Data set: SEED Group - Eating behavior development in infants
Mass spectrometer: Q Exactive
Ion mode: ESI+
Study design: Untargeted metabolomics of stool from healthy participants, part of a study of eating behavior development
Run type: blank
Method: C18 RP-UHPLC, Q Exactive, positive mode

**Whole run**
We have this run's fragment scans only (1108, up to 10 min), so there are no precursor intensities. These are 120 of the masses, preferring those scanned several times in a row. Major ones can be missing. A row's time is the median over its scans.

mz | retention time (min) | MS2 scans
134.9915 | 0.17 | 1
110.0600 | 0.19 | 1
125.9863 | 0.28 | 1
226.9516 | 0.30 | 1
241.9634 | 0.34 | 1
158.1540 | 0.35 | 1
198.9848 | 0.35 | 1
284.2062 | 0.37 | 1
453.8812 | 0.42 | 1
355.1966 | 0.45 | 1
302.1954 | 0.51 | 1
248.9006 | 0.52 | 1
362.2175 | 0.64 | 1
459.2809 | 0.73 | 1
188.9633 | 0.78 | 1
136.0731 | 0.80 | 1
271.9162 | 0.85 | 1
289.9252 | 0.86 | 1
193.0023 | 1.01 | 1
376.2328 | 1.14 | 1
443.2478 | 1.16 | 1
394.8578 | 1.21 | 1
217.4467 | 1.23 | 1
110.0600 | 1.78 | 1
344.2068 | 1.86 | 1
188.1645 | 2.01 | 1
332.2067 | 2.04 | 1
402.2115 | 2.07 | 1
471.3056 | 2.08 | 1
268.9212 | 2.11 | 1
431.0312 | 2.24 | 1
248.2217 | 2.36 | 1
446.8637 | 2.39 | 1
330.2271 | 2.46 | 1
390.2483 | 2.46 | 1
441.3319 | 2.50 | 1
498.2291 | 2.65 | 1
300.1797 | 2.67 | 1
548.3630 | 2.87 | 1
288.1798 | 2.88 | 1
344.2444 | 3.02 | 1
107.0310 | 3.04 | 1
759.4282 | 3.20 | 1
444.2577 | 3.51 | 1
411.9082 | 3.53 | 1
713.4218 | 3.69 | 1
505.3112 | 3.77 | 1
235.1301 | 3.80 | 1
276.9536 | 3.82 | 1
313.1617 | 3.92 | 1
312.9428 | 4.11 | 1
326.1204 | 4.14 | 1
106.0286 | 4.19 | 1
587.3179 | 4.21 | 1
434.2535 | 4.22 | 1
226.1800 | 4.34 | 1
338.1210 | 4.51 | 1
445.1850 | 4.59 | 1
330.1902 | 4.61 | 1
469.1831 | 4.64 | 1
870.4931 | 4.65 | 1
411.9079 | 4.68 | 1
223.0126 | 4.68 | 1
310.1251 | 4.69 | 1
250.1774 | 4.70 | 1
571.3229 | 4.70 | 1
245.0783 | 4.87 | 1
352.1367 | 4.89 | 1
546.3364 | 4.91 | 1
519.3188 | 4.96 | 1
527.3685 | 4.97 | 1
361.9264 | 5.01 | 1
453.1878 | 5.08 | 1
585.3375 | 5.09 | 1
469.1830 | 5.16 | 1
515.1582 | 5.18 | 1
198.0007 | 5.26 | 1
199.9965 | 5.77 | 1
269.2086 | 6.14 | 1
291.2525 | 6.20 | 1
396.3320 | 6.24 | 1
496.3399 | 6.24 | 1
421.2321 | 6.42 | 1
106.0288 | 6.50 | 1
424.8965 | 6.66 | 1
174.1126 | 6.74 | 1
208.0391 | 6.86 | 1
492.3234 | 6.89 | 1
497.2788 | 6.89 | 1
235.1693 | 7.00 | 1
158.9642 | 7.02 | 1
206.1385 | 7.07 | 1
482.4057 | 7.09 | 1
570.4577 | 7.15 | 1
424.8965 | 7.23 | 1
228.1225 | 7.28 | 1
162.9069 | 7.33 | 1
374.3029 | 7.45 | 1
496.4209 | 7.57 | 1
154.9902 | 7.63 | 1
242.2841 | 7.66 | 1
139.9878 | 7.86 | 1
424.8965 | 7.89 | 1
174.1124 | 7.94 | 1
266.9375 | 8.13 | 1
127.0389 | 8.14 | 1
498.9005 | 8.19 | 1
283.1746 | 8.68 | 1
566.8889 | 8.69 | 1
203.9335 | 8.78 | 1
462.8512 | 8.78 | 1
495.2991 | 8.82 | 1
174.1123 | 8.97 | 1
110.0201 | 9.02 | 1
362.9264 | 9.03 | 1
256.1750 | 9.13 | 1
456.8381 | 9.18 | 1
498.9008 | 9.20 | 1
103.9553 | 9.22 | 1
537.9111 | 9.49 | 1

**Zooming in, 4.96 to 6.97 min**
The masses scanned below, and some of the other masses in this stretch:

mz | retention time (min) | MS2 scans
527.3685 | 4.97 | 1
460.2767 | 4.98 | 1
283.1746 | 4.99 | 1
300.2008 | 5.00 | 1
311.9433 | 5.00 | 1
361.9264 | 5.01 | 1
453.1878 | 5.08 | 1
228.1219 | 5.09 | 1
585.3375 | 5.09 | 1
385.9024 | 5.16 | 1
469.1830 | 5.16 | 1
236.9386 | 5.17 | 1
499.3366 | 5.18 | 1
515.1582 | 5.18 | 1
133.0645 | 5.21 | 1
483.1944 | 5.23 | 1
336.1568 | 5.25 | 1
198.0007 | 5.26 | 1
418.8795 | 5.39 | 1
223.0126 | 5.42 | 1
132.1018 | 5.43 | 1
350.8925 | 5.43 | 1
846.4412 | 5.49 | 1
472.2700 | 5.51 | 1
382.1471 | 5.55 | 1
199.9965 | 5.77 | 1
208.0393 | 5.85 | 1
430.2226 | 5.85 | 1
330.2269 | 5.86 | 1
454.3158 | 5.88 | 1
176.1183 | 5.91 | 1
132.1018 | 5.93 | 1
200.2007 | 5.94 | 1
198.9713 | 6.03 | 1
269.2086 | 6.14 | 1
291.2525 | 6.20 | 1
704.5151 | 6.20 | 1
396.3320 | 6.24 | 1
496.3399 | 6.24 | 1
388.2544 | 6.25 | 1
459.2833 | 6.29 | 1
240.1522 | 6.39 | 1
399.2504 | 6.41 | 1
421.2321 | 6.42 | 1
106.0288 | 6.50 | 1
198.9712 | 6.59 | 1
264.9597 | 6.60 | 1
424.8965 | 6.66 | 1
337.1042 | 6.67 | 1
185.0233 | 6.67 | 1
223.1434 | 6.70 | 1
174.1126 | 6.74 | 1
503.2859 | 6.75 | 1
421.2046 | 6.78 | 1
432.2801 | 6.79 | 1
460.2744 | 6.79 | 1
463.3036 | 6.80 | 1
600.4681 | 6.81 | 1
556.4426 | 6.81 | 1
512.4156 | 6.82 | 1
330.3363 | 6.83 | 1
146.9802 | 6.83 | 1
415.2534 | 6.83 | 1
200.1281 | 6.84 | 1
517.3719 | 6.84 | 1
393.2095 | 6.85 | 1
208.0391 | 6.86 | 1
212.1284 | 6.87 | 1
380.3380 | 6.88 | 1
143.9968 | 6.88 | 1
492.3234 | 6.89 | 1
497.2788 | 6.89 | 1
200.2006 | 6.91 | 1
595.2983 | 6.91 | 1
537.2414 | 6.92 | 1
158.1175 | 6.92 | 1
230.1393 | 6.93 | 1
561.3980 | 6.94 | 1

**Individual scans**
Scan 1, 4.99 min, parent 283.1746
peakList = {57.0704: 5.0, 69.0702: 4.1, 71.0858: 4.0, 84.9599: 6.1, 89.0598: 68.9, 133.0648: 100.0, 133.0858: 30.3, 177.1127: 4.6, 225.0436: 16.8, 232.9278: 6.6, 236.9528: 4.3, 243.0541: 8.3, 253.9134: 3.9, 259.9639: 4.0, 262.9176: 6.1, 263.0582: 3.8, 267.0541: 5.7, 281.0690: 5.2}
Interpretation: Tentatively Hexaethylene glycol, OCCOCCOCCOCCOCCOCCO (C12H26O7, [M+H]+).
Chance of each structure for C12H26O7 [M+H]+:
- Hexaethylene glycol, OCCOCCOCCOCCOCCOCCO 0.60
- other 0.40
Peaks:
- 57.0704 = C4H9+
- 69.0702 = C5H9+
- 89.0598 = C4H9O2+
- 133.0648 = C9H9O+
- 133.0858 = C6H13O3+
- 177.1127 = C8H17O4+

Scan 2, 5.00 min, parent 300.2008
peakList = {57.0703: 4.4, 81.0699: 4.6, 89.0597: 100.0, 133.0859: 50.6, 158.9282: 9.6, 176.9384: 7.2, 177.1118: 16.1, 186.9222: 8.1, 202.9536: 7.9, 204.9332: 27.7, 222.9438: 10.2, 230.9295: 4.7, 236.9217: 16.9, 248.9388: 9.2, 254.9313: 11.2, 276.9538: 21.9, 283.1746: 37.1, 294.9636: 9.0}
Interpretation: Likely Hexaethylene glycol, OCCOCCOCCOCCOCCOCCO (C12H26O7, [M+NH4]+).
Chance of each structure for C12H26O7 [M+NH4]+:
- Hexaethylene glycol, OCCOCCOCCOCCOCCOCCO 0.81
- other 0.19
Peaks:
- 57.0703 = C4H9+
- 81.0699 = C6H9+
- 89.0597 = C4H9O2+ from *CCOCCO
- 133.0859 = C6H13O3+ from *CCOCCOCCO
- 283.1746 = C12H27O7+ (loss of NH3)

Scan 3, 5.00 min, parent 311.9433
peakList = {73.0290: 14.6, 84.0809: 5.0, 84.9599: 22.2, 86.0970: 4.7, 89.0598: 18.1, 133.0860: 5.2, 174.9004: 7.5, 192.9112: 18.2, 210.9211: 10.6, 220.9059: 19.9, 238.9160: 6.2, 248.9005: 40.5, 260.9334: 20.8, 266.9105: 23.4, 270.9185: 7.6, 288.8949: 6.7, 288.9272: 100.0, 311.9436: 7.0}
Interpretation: Likely inorganic or metal-containing ion.

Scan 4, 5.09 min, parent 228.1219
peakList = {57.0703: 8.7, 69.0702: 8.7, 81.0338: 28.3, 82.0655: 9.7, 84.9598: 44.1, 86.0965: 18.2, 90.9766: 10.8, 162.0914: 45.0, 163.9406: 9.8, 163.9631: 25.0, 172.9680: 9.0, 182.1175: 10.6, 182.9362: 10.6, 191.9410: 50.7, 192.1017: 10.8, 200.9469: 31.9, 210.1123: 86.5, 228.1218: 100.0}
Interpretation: Ion C11H18NO4+, likely [M+H]+ of C11H17NO4; structure open.
Peaks:
- 57.0703 = C4H9+
- 69.0702 = C5H9+
- 81.0338 = C5H5O+
- 82.0655 = C5H8N+
- 86.0965 = C5H12N+
- 162.0914 = C10H12NO+
- 182.1175 = C10H16NO2+ (loss of CH2O2)
- 192.1017 = C11H14NO2+ (loss of 2 H2O)
- 210.1123 = C11H16NO3+ (loss of H2O)
- 228.1218 = precursor

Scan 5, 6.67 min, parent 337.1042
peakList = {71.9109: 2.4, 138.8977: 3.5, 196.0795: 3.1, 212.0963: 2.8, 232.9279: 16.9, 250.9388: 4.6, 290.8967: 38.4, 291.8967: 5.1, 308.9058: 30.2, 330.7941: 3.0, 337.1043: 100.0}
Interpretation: Ion formula probably C18H18NaO5+. This ion alone may not settle the call.

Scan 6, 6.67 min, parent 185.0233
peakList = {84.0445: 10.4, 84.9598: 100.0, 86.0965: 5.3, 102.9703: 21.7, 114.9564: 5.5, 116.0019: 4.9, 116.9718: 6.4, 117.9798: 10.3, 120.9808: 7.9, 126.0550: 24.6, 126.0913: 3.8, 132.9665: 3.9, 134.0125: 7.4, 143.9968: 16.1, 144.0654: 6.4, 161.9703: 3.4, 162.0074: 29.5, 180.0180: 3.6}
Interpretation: Likely calcium adduct ion: CaC5H9N2O3+.

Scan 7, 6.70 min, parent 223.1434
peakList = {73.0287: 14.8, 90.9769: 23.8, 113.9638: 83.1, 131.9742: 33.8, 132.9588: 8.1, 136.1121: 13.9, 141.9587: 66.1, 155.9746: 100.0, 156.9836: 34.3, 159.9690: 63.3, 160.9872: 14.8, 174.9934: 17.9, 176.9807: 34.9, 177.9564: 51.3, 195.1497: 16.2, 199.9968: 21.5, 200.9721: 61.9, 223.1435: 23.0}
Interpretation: Precursor loses CO to 195.1497. Low-mass fragments fit 136.1121 C9H14N+, 73.0287 C3H5O2+.

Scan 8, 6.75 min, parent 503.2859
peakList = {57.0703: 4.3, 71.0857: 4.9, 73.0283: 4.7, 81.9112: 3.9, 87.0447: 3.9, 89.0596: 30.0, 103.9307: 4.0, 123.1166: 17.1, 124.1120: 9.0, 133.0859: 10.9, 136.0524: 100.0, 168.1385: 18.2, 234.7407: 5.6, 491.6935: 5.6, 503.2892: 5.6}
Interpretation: Low-mass fragments fit 168.1385 C10H18NO+, 133.0859 C6H13O3+, 124.1120 C8H14N+, 123.1166 C9H15+, 89.0596 C4H9O2+. Often a marker: 89.0596 (polyethylene glycol unit); isomers are possible. Formula candidates: C26H39N4O6+ 0.10.

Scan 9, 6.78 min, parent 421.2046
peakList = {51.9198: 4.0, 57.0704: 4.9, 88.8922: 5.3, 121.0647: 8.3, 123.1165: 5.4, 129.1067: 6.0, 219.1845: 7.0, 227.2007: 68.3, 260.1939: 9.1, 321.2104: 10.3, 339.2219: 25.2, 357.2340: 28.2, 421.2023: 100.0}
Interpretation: Ion formula probably C17H34NaO10+. This ion alone may not settle the call.

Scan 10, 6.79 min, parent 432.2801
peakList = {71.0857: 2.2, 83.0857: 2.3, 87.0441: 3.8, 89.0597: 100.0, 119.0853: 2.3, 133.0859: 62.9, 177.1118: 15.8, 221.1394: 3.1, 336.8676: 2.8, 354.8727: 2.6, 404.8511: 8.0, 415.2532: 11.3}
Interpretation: Likely Nonaethylene glycol, OCCOCCOCCOCCOCCOCCOCCOCCOCCO (C18H38O10, [M+NH4]+).
Chance of each structure for C18H38O10 [M+NH4]+:
- Nonaethylene glycol, OCCOCCOCCOCCOCCOCCOCCOCCOCCO 0.87
- other 0.13
Peaks:
- 89.0597 = C4H9O2+ from *CCOCCO
- 133.0859 = C6H13O3+ from *CCOCCOCCO
- 177.1118 = C8H17O4+ from *CCOCCOCCOCCO
- 415.2532 = C18H39O10+ (loss of NH3)

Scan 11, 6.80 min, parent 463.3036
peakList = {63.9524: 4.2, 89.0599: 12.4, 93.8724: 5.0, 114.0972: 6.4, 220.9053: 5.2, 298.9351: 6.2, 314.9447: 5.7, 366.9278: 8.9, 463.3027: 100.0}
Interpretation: Ion formula C25H44NaO6+; adduct and structure open. This ion alone may not settle the call.

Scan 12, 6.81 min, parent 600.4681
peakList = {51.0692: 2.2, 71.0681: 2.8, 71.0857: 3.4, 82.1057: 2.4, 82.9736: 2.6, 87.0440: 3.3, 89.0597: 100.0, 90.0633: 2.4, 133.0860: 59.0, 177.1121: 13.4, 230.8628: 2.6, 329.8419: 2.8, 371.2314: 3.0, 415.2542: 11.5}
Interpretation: Likely Polidocanol, CCCCCCCCCCCCOCCOCCOCCOCCOCCOCCOCCOCCOCCO or a close isomer (C30H62O10, [M+NH4]+).
Peaks:
- 89.0597 = C4H9O2+
- 133.0860 = C6H13O3+
- 177.1121 = C8H17O4+
- 415.2542 = C18H39O10+

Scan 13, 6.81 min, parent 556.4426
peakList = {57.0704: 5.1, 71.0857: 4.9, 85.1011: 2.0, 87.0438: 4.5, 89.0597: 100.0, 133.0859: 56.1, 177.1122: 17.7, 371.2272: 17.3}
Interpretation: Tentatively Octaethylene glycol monododecyl ether, CCCCCCCCCCCCOCCOCCOCCOCCOCCOCCOCCOCCO or a related isomer (C28H58O9, [M+NH4]+).
Chance of each structure for C28H58O9 [M+NH4]+:
- Octaethylene glycol monododecyl ether, CCCCCCCCCCCCOCCOCCOCCOCCOCCOCCOCCOCCO 0.41
- other 0.59
Peaks:
- 57.0704 = C4H9+
- 71.0857 = C5H11+
- 87.0438 = C4H7O2+
- 89.0597 = C4H9O2+
- 133.0859 = C6H13O3+
- 177.1122 = C8H17O4+
- 371.2272 = C16H35O9+

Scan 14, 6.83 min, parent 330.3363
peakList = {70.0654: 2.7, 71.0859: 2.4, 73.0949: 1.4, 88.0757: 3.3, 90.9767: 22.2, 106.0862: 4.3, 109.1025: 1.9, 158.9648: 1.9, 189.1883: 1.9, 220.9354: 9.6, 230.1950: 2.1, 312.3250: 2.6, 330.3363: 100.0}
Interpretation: Ion formula C20H44NO2+; adduct and structure open.

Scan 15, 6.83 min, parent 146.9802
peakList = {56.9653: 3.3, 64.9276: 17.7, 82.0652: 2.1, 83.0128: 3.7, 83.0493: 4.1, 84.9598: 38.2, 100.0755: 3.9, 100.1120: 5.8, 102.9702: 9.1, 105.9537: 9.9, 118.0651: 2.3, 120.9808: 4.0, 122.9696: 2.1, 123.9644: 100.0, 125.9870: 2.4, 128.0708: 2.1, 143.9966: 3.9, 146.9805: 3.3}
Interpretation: Likely inorganic or metal-containing ion.

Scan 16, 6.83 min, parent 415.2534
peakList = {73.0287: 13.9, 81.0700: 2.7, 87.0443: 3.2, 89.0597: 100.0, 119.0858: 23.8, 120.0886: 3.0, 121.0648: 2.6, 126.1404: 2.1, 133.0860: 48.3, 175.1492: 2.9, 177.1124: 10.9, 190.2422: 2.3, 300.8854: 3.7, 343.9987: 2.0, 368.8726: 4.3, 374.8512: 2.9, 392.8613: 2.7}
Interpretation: Likely Nonaethylene glycol, OCCOCCOCCOCCOCCOCCOCCOCCOCCO (C18H38O10, [M+H]+). Likely class: Organooxygen compounds.
Chance of each structure for C18H38O10 [M+H]+:
- Nonaethylene glycol, OCCOCCOCCOCCOCCOCCOCCOCCOCCO 0.88
- other 0.12
Peaks:
- 73.0287 = C3H5O2+
- 89.0597 = C4H9O2+ from *CCOCCO
- 119.0858 = C9H11+
- 133.0860 = C6H13O3+ from *CCOCCOCCO
- 177.1124 = C8H17O4+ from *CCOCCOCCOCCO

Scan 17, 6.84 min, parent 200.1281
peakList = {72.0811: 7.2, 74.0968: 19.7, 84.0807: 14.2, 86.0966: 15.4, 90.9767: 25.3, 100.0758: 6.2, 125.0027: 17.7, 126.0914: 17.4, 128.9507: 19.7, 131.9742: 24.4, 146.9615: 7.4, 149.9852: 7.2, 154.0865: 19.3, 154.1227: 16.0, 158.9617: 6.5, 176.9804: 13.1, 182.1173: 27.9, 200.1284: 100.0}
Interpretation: Ion formula C10H18NO3+; adduct and structure open.

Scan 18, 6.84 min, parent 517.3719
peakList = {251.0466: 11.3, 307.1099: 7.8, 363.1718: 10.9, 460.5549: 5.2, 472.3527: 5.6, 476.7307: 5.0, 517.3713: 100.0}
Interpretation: Ion formula C26H54NaO8+; adduct and structure open. This ion alone may not settle the call.

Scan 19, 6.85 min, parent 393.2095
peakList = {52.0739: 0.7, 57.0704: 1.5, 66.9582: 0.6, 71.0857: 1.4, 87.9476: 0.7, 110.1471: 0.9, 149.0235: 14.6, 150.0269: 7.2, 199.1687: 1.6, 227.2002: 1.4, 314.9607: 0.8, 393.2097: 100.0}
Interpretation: Likely Octaethylene glycol, OCCOCCOCCOCCOCCOCCOCCOCCO (C16H34O9, [M+Na]+). This ion alone may not settle the call.
Peaks:
- 57.0704 = C4H9+
- 71.0857 = C5H11+
- 149.0235 = C8H5O3+
- 199.1687 = C12H23O2+
- 227.2002 = C14H27O2+
- 393.2097 = precursor

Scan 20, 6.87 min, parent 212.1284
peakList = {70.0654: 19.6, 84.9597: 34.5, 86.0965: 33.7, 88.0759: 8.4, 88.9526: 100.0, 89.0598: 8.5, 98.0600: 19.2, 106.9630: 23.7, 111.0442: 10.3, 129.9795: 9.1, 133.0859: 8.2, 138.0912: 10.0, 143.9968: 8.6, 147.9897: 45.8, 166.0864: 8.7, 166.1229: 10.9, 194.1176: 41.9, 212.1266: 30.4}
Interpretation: Ion formula probably C11H18NO3+.

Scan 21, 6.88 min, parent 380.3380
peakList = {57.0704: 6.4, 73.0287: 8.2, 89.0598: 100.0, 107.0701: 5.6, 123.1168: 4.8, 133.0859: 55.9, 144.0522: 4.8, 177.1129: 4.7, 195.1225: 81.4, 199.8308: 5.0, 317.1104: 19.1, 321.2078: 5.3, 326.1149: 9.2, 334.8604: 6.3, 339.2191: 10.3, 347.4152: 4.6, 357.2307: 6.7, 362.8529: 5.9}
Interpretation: Tentatively 3,6,9,12-Tetraoxatetracosan-1-ol, CCCCCCCCCCCCOCCOCCOCCOCCO or a related isomer (C20H42O5, [M+NH4]+).
Peaks:
- 57.0704 = C4H9+
- 73.0287 = C3H5O2+
- 107.0701 = C4H11O3+
- 123.1168 = C9H15+
- 195.1225 = C8H19O5+

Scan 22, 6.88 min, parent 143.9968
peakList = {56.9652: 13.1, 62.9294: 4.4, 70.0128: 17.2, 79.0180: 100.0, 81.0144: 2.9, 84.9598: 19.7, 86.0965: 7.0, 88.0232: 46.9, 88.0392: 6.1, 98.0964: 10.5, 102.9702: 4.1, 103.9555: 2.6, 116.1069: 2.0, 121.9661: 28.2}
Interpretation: Likely inorganic or metal-containing ion. This scan alone may not settle the call.

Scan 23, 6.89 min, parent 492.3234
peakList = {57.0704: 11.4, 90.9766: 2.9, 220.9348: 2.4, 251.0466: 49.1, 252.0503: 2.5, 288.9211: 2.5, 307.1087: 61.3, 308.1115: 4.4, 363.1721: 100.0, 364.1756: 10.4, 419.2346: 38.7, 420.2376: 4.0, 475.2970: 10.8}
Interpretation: Tentatively bis(2,4-ditert-butylphenyl) hydrogen phosphate, CC(C)(C)c1ccc(OP(=O)(O)Oc2ccc(C(C)(C)C)cc2C(C)(C)C)c(C(C)(C)C)c1 (C28H43O4P, [M+NH4]+). Likely class: Organic phosphoric acids and derivatives.
Chance of each structure for C28H43O4P [M+NH4]+:
- bis(2,4-ditert-butylphenyl) hydrogen phosphate, CC(C)(C)c1ccc(OP(=O)(O)Oc2ccc(C(C)(C)C)cc2C(C)(C)C)c(C(C)(C)C)c1 0.64
- bis(2,6-ditert-butylphenyl) hydrogen phosphate, CC(C)(C)c1cccc(C(C)(C)C)c1OP(=O)(O)Oc1c(C(C)(C)C)cccc1C(C)(C)C 0.04
- bis(3,5-ditert-butylphenyl) hydrogen phosphate, CC(C)(C)c1cc(OP(=O)(O)Oc2cc(C(C)(C)C)cc(C(C)(C)C)c2)cc(C(C)(C)C)c1 0.03
- other 0.29
Peaks:
- 57.0704 = C4H9+
- 251.0466 = C12H12O4P+
- 307.1087 = C16H20O4P+
- 363.1721 = C20H28O4P+
- 419.2346 = C24H36O4P+ (loss of C4H11N)
- 475.2970 = C28H44O4P+ (loss of NH3)

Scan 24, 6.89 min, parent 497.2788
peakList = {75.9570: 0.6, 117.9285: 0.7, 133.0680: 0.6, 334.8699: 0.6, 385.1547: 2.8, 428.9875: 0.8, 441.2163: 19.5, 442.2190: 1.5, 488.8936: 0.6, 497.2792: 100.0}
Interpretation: Elutes with scan 23, and together they fit one molecule, C28H43O4P, as [M+NH4]+ there and [M+Na]+ here. Tentatively bis(2,4-ditert-butylphenyl) hydrogen phosphate, CC(C)(C)c1ccc(OP(=O)(O)Oc2ccc(C(C)(C)C)cc2C(C)(C)C)c(C(C)(C)C)c1 (C28H43O4P, [M+Na]+). This ion alone may not settle the call.
Peaks:
- 385.1547 = C20H27NaO4P+
- 441.2163 = C24H35NaO4P+ (loss of C4H8)
- 497.2792 = precursor

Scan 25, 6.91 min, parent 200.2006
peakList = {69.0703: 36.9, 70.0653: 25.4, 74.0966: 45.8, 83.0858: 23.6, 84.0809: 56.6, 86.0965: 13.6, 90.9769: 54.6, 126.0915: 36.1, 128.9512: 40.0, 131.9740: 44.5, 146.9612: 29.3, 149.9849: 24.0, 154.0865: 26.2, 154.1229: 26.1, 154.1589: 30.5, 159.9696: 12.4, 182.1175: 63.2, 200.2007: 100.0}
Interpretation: Ion formula probably C12H26NO+.

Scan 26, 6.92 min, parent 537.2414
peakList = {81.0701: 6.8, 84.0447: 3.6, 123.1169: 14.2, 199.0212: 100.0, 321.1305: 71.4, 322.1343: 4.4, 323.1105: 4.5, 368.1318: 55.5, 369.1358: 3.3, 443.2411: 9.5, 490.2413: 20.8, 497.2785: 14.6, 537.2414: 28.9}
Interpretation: Low-mass fragments fit 123.1169 C9H15+, 81.0701 C6H9+.

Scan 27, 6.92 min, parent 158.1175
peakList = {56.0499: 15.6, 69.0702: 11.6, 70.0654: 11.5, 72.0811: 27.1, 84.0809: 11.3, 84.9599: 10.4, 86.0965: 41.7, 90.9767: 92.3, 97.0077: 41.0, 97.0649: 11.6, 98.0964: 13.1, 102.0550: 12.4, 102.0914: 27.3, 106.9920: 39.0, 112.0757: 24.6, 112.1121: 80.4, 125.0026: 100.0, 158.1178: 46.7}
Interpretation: Ion C8H16NO2+, likely [M+H]+ of C8H15NO2; structure open.
Peaks:
- 56.0499 = C3H6N+
- 69.0702 = C5H9+ (loss of C3H7NO2)
- 70.0654 = C4H8N+ (loss of C4H8O2)
- 72.0811 = C4H10N+ (loss of C4H6O2)
- 84.0809 = C5H10N+ (loss of C3H6O2)
- 86.0965 = C5H12N+ (loss of C3H4O2)
- 97.0649 = C6H9O+ (loss of C2H7NO)
- 98.0964 = C6H12N+ (loss of C2H4O2)
- 102.0550 = C4H8NO2+ (loss of C4H8)
- 102.0914 = C5H12NO+ (loss of C3H4O)
- 112.0757 = C6H10NO+ (loss of C2H6O)
- 112.1121 = C7H14N+ (loss of CH2O2)
- 158.1178 = precursor

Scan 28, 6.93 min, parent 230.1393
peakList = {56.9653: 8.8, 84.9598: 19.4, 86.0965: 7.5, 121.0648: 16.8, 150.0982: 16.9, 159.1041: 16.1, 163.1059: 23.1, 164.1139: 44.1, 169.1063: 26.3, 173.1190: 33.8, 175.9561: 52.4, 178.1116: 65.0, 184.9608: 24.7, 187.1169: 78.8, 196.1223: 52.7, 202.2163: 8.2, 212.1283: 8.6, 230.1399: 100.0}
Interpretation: Ion formula probably C11H20NO4+. This scan alone may not settle the call. Some main peaks are unassigned, so the spectrum may be mixed.

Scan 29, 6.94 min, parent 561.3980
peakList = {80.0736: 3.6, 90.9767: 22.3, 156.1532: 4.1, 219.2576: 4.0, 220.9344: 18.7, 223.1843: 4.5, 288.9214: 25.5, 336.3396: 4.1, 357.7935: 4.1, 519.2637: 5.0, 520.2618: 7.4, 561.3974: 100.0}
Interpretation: Ion formula C28H58NaO9+; adduct and structure open. This ion alone may not settle the call.

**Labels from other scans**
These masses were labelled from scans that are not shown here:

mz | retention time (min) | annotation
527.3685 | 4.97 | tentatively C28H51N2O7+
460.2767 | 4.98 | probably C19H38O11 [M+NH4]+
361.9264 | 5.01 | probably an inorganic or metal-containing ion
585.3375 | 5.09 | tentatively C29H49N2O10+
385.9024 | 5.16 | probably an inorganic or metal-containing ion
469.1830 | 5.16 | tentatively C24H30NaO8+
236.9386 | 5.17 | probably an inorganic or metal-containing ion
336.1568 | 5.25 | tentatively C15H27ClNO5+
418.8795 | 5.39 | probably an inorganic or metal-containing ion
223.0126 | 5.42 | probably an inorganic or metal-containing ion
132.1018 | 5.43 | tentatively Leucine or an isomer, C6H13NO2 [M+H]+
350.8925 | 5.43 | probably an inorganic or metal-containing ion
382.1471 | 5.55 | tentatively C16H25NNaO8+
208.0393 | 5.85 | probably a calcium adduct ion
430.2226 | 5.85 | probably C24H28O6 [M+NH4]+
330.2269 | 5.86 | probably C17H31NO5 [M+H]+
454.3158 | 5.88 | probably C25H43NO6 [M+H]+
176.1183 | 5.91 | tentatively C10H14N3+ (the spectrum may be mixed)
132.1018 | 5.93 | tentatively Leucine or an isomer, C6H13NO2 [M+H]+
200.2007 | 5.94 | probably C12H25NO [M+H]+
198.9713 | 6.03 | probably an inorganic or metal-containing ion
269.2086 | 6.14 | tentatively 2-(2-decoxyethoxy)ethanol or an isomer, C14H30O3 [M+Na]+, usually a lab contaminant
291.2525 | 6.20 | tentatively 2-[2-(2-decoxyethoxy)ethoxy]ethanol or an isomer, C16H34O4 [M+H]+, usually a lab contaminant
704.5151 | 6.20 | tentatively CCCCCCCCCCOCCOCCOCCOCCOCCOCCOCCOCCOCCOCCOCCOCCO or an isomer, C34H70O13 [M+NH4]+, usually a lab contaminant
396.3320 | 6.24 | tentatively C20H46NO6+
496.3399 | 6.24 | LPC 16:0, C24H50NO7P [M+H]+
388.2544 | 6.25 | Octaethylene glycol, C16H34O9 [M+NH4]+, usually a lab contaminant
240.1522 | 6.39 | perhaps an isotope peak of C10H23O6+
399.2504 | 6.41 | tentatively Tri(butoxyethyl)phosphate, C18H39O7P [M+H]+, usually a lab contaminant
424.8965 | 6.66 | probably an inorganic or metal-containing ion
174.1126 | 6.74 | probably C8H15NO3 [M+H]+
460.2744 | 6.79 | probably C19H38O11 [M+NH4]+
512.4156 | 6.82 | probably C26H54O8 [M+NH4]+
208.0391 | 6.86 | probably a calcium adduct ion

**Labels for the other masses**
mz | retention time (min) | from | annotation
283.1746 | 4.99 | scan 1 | tentatively Hexaethylene glycol, C12H26O7 [M+H]+, usually a lab contaminant
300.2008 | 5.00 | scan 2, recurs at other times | likely Hexaethylene glycol, C12H26O7 [M+NH4]+, usually a lab contaminant (perhaps background, or a peak's tail)
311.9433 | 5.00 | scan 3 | probably an inorganic or metal-containing ion
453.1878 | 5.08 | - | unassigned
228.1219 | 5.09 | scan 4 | probably C11H17NO4 [M+H]+
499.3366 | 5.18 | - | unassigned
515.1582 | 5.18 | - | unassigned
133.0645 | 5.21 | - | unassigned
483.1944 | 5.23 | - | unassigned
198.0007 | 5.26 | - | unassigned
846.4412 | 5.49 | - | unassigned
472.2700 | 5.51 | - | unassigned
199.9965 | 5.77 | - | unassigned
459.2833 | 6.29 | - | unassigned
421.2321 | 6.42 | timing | probably [M+Na]+ of the molecule that gives 399.2504 (tentatively Tri(butoxyethyl)phosphate), usually a lab contaminant
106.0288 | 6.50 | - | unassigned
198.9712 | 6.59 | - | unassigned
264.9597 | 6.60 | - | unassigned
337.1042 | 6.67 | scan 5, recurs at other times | tentatively C18H18NaO5+ (perhaps background, or a peak's tail)
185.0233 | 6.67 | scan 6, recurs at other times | probably a calcium adduct ion (perhaps background, or a peak's tail)
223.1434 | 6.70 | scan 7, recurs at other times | unassigned (perhaps background, or a peak's tail)
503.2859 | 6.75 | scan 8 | unassigned
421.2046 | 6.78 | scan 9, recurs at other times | tentatively C17H34NaO10+ (perhaps background, or a peak's tail)
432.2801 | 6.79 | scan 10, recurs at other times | likely Nonaethylene glycol, C18H38O10 [M+NH4]+, usually a lab contaminant (perhaps background, or a peak's tail)
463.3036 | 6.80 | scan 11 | probably C25H44NaO6+
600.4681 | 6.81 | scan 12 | likely Polidocanol or an isomer, C30H62O10 [M+NH4]+, usually a lab contaminant
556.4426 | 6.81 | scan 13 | tentatively Octaethylene glycol monododecyl ether or an isomer, C28H58O9 [M+NH4]+, usually a lab contaminant
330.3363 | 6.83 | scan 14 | probably C20H44NO2+
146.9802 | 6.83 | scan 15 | probably an inorganic or metal-containing ion
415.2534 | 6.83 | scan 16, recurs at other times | likely Nonaethylene glycol, C18H38O10 [M+H]+, usually a lab contaminant (perhaps background, or a peak's tail)
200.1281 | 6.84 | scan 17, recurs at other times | probably C10H18NO3+ (perhaps background, or a peak's tail)
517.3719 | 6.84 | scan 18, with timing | probably [M+Na]+ of the molecule that gives 512.4156 (C26H54O8)
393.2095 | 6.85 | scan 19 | likely Octaethylene glycol, C16H34O9 [M+Na]+, usually a lab contaminant
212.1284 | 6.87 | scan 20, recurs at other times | tentatively C11H18NO3+ (perhaps background, or a peak's tail)
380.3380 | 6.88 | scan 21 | tentatively 3,6,9,12-Tetraoxatetracosan-1-ol or an isomer, C20H42O5 [M+NH4]+, usually a lab contaminant
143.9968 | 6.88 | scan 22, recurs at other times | probably an inorganic or metal-containing ion (perhaps background, or a peak's tail)
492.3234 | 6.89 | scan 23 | tentatively bis(2,4-ditert-butylphenyl) hydrogen phosphate, C28H43O4P [M+NH4]+, usually a lab contaminant
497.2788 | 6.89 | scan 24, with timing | probably [M+Na]+ of the molecule that gives 492.3234 (C28H43O4P), usually a lab contaminant
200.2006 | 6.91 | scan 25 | tentatively C12H26NO+
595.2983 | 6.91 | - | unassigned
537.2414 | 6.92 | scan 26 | unassigned
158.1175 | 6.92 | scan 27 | probably C8H15NO2 [M+H]+
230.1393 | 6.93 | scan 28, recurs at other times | tentatively C11H20NO4+ (the spectrum may be mixed) (perhaps background, or a peak's tail)
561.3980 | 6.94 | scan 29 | probably C28H58NaO9+

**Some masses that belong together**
- At 6.41 min, 2 masses probably come from one molecule, tentatively Tri(butoxyethyl)phosphate (C18H39O7P), usually a lab contaminant: 399.2504 [M+H]+ and 421.2321 [M+Na]+.
- At 6.82 min, 2 masses probably come from one molecule, C26H54O8: 512.4156 [M+NH4]+ and 517.3719 [M+Na]+.
- At 6.89 min, 2 masses probably come from one molecule, tentatively bis(2,4-ditert-butylphenyl) hydrogen phosphate (C28H43O4P), usually a lab contaminant: 492.3234 [M+NH4]+ and 497.2788 [M+Na]+.